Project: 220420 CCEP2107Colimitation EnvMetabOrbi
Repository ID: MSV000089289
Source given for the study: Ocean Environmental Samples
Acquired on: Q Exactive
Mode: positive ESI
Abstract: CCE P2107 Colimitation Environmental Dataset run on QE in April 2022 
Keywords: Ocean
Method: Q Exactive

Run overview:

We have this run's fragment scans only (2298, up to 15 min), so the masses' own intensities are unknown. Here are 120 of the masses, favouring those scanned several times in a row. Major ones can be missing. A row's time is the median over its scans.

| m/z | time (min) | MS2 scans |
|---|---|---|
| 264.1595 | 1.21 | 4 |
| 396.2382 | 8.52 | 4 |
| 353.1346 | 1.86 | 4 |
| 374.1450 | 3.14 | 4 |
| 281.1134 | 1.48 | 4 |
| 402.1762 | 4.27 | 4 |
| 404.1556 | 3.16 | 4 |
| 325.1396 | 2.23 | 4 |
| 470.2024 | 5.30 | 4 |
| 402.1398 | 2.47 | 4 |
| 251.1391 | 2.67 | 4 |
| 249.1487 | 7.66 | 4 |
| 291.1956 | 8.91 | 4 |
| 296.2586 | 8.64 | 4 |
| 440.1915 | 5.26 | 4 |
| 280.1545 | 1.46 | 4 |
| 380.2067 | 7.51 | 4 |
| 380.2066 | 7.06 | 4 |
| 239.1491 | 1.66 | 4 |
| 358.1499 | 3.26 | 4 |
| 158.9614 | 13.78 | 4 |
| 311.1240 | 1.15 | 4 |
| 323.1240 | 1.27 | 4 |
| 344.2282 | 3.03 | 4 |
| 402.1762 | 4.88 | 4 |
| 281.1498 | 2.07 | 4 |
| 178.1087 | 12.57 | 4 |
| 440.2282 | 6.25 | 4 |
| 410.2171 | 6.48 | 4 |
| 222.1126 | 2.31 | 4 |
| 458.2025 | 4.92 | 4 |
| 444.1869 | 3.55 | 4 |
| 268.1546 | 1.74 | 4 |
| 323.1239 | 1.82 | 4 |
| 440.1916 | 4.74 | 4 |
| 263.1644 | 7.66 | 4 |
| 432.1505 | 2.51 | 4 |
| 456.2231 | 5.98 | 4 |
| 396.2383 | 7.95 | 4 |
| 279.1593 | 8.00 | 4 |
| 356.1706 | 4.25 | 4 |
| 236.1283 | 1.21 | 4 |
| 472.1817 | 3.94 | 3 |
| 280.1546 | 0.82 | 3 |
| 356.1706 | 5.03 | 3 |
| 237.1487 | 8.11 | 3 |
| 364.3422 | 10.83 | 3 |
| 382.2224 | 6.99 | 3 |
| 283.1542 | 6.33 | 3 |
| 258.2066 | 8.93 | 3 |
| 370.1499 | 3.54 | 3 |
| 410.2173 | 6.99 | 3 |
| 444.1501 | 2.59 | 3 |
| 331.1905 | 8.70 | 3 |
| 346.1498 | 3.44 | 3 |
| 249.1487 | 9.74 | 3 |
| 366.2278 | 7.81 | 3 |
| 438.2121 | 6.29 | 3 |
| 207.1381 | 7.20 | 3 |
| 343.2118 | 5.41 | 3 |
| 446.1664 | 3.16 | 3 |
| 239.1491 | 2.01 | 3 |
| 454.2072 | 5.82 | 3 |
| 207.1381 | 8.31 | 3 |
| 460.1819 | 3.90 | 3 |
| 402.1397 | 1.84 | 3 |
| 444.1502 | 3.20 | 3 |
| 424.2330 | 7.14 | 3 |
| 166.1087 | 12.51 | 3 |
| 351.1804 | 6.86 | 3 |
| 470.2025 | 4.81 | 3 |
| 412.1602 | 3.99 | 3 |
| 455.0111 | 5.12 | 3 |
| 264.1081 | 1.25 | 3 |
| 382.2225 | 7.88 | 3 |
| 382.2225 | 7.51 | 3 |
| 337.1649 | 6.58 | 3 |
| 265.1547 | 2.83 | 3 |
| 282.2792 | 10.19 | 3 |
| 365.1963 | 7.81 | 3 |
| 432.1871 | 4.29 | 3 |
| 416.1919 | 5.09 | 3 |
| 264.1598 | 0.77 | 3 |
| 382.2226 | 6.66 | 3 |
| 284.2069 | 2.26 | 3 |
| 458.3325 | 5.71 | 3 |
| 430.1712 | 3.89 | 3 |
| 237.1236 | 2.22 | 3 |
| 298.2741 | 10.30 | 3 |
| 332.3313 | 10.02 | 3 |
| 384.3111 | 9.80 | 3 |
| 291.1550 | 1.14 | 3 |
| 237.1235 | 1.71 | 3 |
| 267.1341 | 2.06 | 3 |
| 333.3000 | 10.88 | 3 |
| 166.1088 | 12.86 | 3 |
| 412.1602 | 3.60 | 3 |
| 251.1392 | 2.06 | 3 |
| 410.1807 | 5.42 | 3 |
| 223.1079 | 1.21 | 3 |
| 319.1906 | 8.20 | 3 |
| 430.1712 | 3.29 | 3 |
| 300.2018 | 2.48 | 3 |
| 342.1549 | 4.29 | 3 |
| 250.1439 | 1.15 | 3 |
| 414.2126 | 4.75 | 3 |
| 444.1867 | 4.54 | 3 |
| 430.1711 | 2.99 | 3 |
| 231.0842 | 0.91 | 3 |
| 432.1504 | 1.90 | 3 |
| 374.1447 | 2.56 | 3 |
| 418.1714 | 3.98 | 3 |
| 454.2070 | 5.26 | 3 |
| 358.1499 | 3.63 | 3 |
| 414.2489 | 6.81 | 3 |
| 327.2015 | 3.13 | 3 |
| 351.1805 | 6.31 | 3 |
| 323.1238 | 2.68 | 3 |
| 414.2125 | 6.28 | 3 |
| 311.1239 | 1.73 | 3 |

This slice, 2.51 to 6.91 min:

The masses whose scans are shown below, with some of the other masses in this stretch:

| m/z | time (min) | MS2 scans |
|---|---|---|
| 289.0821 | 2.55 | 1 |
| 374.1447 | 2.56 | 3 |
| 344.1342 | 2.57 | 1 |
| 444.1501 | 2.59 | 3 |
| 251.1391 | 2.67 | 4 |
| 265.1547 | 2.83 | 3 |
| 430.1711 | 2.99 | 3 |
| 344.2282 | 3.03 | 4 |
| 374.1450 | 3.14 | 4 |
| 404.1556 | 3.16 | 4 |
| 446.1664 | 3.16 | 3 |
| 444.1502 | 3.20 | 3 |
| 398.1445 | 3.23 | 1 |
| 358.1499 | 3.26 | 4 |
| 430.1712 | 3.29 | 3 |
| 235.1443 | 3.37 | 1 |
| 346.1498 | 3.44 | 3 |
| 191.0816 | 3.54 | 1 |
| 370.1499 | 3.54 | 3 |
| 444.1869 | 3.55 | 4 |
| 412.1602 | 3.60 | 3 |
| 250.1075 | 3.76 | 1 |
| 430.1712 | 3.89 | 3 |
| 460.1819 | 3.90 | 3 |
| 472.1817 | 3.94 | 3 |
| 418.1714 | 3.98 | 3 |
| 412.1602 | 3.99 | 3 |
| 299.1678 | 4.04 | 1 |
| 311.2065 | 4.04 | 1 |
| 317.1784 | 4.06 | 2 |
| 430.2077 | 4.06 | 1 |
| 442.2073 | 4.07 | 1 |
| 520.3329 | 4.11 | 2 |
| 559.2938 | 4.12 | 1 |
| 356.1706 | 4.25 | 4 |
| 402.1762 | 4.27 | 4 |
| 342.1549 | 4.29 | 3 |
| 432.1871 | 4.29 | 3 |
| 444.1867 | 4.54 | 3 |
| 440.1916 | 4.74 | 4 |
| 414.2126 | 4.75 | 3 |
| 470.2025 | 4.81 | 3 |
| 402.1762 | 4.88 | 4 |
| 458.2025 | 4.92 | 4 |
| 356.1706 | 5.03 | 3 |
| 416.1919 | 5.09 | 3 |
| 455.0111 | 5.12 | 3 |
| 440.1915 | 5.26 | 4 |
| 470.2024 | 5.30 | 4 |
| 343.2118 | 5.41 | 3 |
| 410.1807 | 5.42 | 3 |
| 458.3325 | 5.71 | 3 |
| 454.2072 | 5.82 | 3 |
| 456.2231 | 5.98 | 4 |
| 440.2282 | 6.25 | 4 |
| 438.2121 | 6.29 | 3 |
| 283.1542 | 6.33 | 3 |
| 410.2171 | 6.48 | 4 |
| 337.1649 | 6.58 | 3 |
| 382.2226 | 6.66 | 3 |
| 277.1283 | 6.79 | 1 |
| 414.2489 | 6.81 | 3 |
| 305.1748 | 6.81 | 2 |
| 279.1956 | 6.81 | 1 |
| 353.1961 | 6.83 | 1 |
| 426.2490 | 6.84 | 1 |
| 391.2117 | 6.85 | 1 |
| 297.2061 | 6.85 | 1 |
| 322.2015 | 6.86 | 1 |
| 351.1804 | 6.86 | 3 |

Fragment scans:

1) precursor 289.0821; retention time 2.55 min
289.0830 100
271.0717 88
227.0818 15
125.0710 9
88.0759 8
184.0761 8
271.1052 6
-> Ion formula probably C14H13N2O5+.

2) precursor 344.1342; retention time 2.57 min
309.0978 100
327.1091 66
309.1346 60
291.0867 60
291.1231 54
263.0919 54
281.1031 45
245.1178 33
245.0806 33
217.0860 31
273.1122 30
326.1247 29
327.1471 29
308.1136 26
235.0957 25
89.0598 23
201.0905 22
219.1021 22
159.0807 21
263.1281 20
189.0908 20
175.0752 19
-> The ion is C15H22NO8+.

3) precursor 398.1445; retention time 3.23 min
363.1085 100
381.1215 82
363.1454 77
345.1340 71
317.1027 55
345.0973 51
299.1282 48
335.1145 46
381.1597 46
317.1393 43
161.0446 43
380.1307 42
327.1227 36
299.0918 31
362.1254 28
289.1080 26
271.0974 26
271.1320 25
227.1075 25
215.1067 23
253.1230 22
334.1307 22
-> The ion is C18H24NO9+.

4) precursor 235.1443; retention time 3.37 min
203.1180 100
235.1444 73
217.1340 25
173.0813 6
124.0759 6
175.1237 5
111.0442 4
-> Likely formula C13H18N2O2 ([M+H]+, ion C13H19N2O2+).

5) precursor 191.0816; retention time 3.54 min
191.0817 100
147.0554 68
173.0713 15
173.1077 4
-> Likely formula C10H10N2O2 ([M+H]+, ion C10H11N2O2+).
Structure candidates for C10H10N2O2 [M+H]+, most likely first:
  0.11 3-(2-Hydroxyethyl)quinazolin-4(3H)-one, O=c1c2ccccc2ncn1CCO
  0.05 2-[(1S)-1-hydroxyethyl]-1H-quinazolin-4-one, CC(O)c1nc(O)c2ccccc2n1
  0.84 not listed

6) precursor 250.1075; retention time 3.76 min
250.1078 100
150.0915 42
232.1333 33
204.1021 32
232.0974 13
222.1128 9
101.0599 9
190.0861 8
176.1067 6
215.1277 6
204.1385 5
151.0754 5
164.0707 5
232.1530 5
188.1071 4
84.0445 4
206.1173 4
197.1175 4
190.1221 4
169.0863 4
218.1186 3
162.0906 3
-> The ion is C13H16NO4+.

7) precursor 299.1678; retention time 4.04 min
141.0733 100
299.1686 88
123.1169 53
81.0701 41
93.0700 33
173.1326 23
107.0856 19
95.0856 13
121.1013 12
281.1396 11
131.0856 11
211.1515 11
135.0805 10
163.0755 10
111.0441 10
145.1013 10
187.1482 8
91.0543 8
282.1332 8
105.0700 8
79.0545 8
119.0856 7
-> Ranked ion formulas (unconfirmed): C16H27O3S+, score 0.84. Low-mass fragments fit 123.1169 C9H15+, 107.0856 C8H11+, 95.0856 C7H11+, 93.0700 C7H9+, 81.0701 C6H9+.

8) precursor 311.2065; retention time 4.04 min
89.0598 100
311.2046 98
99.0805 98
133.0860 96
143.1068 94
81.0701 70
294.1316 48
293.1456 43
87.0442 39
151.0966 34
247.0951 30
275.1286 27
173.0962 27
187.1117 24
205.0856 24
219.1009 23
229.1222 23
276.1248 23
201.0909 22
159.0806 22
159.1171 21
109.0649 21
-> Ranked ion formulas (unconfirmed): C14H31O7+, score 0.34. Low-mass fragments fit 151.0966 C6H15O4+, 99.0805 C6H11O+, 89.0598 C4H9O2+, 87.0442 C4H7O2+, 81.0701 C6H9+.

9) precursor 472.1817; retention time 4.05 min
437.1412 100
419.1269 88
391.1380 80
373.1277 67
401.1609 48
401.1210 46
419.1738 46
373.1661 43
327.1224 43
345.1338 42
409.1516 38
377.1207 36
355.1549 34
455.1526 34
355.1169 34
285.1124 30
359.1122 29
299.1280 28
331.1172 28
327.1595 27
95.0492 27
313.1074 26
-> Likely formula C21H26O11 ([M+NH4]+, ion C21H30NO11+).

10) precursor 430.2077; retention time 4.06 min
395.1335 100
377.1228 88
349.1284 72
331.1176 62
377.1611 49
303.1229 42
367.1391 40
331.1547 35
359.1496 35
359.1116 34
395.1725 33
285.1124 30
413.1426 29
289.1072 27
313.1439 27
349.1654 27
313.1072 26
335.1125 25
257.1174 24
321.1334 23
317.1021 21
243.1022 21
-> Reads as metal adduct ion.

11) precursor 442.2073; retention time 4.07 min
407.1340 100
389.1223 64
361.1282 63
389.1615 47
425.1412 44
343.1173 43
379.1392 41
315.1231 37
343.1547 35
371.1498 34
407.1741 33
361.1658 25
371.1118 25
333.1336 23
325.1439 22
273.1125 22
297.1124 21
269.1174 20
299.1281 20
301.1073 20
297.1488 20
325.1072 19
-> Likely formula C21H28O9 ([M+NH4]+, ion C21H32NO9+).

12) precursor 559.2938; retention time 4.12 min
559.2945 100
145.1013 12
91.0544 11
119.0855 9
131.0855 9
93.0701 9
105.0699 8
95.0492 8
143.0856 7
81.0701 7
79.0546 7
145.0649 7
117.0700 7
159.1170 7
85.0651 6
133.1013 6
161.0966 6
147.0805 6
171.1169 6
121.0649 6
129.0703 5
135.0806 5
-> Ranked ion formulas (unconfirmed): C28H47O9S+, score 0.82. Low-mass fragments fit 131.0855 C10H11+, 119.0855 C9H11+, 105.0699 C8H9+, 93.0701 C7H9+, 91.0544 C7H7+.

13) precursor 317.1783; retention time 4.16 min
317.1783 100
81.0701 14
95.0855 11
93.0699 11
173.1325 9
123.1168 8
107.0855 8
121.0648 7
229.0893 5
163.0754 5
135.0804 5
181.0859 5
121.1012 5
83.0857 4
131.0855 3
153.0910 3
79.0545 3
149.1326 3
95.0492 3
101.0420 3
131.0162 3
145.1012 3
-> Ranked ion formulas (unconfirmed): C16H29O4S+, score 0.54. The first would be C16H28O4S as [M+H]+. Low-mass fragments fit 173.1325 C13H17+, 123.1168 C9H15+, 95.0855 C7H11+, 93.0699 C7H9+, 81.0701 C6H9+.

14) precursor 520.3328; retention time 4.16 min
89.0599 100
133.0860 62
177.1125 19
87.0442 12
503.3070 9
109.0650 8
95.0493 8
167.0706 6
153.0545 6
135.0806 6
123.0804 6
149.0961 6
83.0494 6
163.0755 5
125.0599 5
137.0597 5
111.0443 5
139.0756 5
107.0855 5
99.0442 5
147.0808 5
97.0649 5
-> Ion formula probably C22H50NO12+. This ion alone may not settle the call.

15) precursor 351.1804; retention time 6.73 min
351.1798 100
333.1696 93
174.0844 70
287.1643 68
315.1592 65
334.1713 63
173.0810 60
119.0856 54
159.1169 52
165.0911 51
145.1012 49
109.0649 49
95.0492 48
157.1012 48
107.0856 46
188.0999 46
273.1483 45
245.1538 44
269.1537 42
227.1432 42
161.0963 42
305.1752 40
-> Likely formula C19H26O6 ([M+H]+, ion C19H27O6+).

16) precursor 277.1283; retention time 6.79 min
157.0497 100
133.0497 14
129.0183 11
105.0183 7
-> [M+H]+, C12H20O7, O=C(CC(O)(CC(=O)OCC)C(=O)OCC)OCC, Triethyl citrate [level 2]

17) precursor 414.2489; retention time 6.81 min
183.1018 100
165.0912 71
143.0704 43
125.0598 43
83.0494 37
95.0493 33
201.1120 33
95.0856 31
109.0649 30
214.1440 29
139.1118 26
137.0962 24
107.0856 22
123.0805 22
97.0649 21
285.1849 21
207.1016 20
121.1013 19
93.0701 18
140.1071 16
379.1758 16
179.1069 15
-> The ion is C21H36NO7+.

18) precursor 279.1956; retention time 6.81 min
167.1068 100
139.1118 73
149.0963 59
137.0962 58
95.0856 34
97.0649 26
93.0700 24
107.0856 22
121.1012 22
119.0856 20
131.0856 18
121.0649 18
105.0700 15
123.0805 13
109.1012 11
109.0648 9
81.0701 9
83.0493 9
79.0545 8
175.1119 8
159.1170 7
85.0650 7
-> The ion is C17H27O3+.
Structure candidates for C17H28O4 [M+H-H2O]+, most likely first:
  0.10 10-Deoxymethynolide, CCC1OC(=O)C(C)C(O)C(C)CC(C)C(=O)C=CC1C
  0.90 not listed

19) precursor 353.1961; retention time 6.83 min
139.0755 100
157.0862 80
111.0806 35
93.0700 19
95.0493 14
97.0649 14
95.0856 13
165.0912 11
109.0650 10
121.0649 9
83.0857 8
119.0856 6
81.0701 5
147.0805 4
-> The ion is C19H29O6+.

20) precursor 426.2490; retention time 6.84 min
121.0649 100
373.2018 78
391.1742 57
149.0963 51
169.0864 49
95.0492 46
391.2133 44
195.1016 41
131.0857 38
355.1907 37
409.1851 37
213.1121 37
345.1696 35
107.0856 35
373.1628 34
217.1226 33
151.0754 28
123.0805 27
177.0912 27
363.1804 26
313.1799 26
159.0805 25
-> Likely formula C22H32O7 ([M+NH4]+, ion C22H36NO7+).

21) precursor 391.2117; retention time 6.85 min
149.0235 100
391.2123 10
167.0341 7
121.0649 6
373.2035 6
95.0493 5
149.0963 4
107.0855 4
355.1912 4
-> The ion is C22H31O6+. A better scan would help confirm this.

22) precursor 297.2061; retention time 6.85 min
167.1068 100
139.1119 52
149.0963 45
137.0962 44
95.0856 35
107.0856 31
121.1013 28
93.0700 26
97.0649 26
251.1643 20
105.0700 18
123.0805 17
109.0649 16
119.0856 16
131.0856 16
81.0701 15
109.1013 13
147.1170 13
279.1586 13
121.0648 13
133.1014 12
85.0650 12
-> Likely formula C17H28O4 ([M+H]+, ion C17H29O4+).

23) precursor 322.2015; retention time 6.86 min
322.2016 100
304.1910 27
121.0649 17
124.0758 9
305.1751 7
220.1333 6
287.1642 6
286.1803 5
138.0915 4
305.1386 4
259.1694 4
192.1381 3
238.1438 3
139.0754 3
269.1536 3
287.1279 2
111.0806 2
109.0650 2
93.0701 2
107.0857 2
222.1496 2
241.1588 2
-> The ion is C18H28NO4+.

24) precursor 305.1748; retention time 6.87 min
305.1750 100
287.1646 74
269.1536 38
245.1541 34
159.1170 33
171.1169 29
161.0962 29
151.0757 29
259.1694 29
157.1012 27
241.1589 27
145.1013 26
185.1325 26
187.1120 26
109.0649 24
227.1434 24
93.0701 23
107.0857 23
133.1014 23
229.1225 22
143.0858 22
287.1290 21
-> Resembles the [M+H]+ spectrum of parthenolide (C=C1C(=O)OC2C1CCC(C)=CCCC1(C)OC21, m/z 249.1485); the precursor differs by +C3H4O. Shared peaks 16, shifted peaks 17. So [M+H]+ of C18H24O4. The link is tentative.

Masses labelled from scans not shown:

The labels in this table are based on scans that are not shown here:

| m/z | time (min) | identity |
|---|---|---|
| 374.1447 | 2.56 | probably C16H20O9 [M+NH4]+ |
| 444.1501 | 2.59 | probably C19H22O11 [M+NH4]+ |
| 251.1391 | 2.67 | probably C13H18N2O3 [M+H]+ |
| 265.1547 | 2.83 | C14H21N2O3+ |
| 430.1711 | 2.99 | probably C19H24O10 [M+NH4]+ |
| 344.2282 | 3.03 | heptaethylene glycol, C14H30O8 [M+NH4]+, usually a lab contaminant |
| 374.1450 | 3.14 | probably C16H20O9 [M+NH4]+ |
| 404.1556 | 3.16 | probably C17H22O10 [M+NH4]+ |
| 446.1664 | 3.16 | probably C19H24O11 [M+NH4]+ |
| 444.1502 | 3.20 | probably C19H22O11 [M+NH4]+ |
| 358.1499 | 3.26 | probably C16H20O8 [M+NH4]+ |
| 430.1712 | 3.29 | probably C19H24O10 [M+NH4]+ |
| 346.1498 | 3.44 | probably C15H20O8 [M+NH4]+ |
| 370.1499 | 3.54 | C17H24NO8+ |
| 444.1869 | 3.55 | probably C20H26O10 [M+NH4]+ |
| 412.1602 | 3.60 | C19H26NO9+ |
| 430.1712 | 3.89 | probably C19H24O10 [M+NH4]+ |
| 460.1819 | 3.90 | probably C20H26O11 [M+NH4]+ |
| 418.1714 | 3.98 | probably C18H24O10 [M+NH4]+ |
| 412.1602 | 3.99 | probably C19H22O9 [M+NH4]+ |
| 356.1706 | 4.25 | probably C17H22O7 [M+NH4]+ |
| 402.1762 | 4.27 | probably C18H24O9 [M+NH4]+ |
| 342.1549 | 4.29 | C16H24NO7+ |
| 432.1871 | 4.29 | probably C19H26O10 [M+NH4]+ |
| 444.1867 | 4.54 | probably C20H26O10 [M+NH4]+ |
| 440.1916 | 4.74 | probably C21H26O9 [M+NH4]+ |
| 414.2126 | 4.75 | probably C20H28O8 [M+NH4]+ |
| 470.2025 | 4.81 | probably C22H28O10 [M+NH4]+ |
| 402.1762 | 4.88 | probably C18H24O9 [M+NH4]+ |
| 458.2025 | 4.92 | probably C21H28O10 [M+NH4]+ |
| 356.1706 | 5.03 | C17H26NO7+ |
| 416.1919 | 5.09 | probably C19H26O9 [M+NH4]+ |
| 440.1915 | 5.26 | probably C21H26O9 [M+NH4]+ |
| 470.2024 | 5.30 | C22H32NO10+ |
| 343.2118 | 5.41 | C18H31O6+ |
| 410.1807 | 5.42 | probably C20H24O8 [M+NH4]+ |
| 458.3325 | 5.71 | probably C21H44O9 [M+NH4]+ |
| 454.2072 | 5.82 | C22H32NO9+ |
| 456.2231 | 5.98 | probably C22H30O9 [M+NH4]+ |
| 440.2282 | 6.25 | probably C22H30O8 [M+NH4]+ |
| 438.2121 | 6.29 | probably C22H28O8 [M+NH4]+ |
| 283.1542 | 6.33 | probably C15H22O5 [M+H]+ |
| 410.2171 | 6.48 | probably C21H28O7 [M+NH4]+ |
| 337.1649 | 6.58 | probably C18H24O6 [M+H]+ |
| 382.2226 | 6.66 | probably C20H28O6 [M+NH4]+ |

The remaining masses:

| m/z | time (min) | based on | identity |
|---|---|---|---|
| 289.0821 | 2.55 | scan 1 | tentatively C14H13N2O5+ |
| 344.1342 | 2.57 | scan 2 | C15H22NO8+ |
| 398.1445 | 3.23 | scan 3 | C18H24NO9+ |
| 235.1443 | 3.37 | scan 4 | probably C13H18N2O2 [M+H]+ |
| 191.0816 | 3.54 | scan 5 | probably C10H10N2O2 [M+H]+ |
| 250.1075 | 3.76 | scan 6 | C13H16NO4+ |
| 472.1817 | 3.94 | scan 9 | probably C21H26O11 [M+NH4]+ |
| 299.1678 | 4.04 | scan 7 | unknown |
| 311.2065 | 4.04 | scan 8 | unknown |
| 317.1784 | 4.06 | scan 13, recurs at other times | unknown (perhaps background, or a peak's tail) |
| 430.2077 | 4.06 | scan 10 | probably a metal adduct ion |
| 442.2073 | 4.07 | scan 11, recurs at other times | probably C21H28O9 [M+NH4]+ (perhaps background, or a peak's tail) |
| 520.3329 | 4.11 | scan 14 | tentatively C22H50NO12+ |
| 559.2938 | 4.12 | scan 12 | unknown |
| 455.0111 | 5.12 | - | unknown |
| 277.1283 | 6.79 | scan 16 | putatively Triethyl citrate, C12H20O7 [M+H]+, usually a lab contaminant |
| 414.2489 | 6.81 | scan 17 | C21H36NO7+ |
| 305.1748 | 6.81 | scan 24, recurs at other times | probably C18H24O4 [M+H]+ (perhaps background, or a peak's tail) |
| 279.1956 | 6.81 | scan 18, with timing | probably [M+H-H2O]+ of the molecule that gives 297.2061 (C17H28O4) |
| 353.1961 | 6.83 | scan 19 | C19H29O6+ |
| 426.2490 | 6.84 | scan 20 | probably C22H32O7 [M+NH4]+ |
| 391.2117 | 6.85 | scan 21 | probably C22H31O6+ |
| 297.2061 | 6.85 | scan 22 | probably C17H28O4 [M+H]+ |
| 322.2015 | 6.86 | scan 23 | C18H28NO4+ |
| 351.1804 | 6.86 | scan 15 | probably C19H26O6 [M+H]+ |

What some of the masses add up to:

- At 6.85 min, 2 masses probably come from one molecule, C17H28O4: 297.2061 [M+H]+ and 279.1956 [M+H-H2O]+.